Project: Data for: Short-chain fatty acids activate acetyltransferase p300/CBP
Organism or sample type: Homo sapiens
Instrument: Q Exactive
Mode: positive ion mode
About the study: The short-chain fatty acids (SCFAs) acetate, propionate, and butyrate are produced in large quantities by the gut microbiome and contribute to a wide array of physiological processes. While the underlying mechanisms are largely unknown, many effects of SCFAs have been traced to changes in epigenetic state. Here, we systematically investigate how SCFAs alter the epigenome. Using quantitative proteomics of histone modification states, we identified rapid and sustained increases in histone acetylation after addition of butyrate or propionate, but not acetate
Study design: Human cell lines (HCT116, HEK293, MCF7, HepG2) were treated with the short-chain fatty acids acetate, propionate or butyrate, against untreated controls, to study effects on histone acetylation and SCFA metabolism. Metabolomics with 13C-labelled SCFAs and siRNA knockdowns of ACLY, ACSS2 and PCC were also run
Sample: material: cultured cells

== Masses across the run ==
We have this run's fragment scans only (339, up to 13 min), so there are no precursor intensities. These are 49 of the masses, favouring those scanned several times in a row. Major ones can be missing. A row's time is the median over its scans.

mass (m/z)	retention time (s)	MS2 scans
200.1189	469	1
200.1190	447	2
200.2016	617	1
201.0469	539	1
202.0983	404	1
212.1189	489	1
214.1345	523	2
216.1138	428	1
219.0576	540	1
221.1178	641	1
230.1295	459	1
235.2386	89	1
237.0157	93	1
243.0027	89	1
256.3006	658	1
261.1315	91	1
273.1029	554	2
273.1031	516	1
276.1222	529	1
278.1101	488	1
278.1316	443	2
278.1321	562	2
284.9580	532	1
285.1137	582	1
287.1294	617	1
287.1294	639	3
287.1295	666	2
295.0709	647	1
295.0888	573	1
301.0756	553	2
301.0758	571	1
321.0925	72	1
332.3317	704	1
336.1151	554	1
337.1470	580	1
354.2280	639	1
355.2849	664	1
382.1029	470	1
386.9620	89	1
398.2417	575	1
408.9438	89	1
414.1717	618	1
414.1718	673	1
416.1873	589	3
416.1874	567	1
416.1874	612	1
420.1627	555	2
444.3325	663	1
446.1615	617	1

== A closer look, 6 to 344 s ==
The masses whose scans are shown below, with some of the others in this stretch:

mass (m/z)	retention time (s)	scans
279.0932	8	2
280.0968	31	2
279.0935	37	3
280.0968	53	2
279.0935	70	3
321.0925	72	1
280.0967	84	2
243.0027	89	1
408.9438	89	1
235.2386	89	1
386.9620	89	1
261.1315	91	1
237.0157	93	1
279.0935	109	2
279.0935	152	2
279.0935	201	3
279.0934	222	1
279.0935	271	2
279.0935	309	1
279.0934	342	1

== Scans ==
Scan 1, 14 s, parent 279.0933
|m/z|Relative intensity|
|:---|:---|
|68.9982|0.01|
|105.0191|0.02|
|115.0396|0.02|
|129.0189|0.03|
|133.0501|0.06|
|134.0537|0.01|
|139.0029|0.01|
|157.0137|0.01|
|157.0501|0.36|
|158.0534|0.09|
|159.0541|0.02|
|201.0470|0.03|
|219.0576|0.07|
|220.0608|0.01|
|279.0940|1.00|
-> Tentative composition C18H16OP+.

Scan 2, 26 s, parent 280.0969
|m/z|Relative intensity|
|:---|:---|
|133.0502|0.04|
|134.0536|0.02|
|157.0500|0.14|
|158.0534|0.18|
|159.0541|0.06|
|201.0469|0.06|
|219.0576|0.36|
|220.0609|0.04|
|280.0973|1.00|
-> Tentative composition C18H16OP+. The selected precursor is its M+1 isotope peak.

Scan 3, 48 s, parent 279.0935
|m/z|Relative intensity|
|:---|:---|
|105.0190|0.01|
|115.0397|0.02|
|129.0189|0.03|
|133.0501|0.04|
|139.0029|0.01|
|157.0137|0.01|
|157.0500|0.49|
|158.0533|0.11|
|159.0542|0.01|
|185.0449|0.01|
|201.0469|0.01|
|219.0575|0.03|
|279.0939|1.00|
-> Tentative composition C18H16OP+.

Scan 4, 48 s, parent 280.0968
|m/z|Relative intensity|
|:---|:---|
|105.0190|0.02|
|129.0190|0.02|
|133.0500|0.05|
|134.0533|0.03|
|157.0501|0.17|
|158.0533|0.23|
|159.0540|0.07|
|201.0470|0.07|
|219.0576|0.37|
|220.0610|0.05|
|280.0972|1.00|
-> Tentative composition C18H16OP+. The selected precursor is its M+1 isotope peak.

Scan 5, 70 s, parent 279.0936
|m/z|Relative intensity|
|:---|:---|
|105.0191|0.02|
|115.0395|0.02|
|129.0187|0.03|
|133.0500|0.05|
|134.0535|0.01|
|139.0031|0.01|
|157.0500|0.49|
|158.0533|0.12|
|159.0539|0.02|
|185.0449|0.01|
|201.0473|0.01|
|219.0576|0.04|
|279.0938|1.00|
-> Tentative composition C18H16OP+.

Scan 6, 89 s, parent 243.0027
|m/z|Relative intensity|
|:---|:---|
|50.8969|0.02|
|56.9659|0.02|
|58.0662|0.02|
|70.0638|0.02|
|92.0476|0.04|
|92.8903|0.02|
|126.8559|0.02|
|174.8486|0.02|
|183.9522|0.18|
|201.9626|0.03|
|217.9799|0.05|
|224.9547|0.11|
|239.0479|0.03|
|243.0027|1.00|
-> Reads as inorganic or metal-containing ion. Confidence 0.65.

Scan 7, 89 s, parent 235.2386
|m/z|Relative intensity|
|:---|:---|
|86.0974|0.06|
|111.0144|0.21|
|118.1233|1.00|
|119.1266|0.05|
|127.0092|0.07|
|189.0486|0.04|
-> Tentative composition C12H31N2O2+. Confidence 0.51.
Assigned peaks: 118.1233 C6H16NO+; 86.0974 C5H12N+

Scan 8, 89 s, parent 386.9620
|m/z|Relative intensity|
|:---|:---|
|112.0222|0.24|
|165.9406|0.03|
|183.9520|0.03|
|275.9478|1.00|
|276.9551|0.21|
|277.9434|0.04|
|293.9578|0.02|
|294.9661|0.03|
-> Reads as inorganic or metal-containing ion. Confidence 0.80.

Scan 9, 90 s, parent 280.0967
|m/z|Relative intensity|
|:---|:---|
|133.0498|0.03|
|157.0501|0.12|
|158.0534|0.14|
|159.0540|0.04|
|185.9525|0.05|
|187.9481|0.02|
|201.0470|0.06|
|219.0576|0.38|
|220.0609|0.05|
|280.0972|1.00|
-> Tentative composition C18H16OP+. The selected precursor is its M+1 isotope peak.

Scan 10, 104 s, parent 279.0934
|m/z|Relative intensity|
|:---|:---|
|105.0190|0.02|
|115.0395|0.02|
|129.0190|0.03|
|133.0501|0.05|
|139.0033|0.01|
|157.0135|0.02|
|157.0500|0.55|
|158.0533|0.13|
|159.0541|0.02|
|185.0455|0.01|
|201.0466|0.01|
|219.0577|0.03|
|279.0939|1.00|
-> Tentative composition C18H16OP+.

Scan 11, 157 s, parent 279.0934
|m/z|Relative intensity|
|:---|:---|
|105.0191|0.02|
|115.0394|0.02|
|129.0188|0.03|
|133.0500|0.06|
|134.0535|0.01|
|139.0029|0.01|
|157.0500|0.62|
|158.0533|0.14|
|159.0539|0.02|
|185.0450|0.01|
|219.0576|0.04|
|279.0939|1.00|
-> Tentative composition C18H16OP+.

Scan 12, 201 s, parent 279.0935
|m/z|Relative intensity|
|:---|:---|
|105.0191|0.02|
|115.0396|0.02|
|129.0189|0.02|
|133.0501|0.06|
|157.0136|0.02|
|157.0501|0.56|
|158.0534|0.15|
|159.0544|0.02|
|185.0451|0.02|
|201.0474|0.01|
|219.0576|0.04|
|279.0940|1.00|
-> Tentative composition C18H16OP+.

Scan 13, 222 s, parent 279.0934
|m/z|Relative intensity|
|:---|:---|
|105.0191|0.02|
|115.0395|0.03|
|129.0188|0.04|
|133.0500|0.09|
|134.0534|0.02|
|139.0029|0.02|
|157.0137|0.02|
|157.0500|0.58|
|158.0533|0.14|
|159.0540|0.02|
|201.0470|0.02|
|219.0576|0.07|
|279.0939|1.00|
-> Tentative composition C18H16OP+.

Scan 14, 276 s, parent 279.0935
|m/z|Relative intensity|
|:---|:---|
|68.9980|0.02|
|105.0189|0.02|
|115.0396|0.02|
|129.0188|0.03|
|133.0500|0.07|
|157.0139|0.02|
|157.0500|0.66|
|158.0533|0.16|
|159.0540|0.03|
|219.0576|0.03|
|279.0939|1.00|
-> Tentative composition C18H16OP+.

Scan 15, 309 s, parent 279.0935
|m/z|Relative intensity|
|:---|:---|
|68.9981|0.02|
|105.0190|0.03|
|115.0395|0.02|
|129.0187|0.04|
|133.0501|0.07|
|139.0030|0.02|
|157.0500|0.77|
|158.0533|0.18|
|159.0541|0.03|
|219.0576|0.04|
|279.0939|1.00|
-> Tentative composition C18H16OP+.

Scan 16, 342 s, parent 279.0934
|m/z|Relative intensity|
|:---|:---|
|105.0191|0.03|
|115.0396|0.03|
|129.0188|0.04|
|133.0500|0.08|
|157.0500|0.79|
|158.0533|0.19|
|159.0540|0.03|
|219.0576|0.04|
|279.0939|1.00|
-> Tentative composition C18H16OP+.

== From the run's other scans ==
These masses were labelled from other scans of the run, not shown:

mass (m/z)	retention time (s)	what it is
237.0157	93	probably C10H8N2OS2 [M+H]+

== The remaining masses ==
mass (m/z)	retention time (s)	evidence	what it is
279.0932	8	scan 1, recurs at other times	tentatively C18H16OP+ (perhaps background, or a peak's tail)
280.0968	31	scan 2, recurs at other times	perhaps an isotope peak of C18H16OP+ (perhaps background, or a peak's tail)
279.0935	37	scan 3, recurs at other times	tentatively C18H16OP+ (perhaps background, or a peak's tail)
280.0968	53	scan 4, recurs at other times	perhaps an isotope peak of C18H16OP+ (perhaps background, or a peak's tail)
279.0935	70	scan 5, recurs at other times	tentatively C18H16OP+ (perhaps background, or a peak's tail)
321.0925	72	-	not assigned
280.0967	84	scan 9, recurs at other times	perhaps an isotope peak of C18H16OP+ (perhaps background, or a peak's tail)
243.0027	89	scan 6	probably an inorganic or metal-containing ion
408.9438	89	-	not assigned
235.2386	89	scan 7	tentatively C12H31N2O2+
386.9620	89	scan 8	probably an inorganic or metal-containing ion
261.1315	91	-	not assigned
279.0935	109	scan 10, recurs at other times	tentatively C18H16OP+ (perhaps background, or a peak's tail)
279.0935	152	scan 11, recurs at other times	tentatively C18H16OP+ (perhaps background, or a peak's tail)
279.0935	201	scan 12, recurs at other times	tentatively C18H16OP+ (perhaps background, or a peak's tail)
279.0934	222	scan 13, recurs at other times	tentatively C18H16OP+ (perhaps background, or a peak's tail)
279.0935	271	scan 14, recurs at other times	tentatively C18H16OP+ (perhaps background, or a peak's tail)
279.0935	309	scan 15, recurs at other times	tentatively C18H16OP+ (perhaps background, or a peak's tail)
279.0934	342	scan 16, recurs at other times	tentatively C18H16OP+ (perhaps background, or a peak's tail)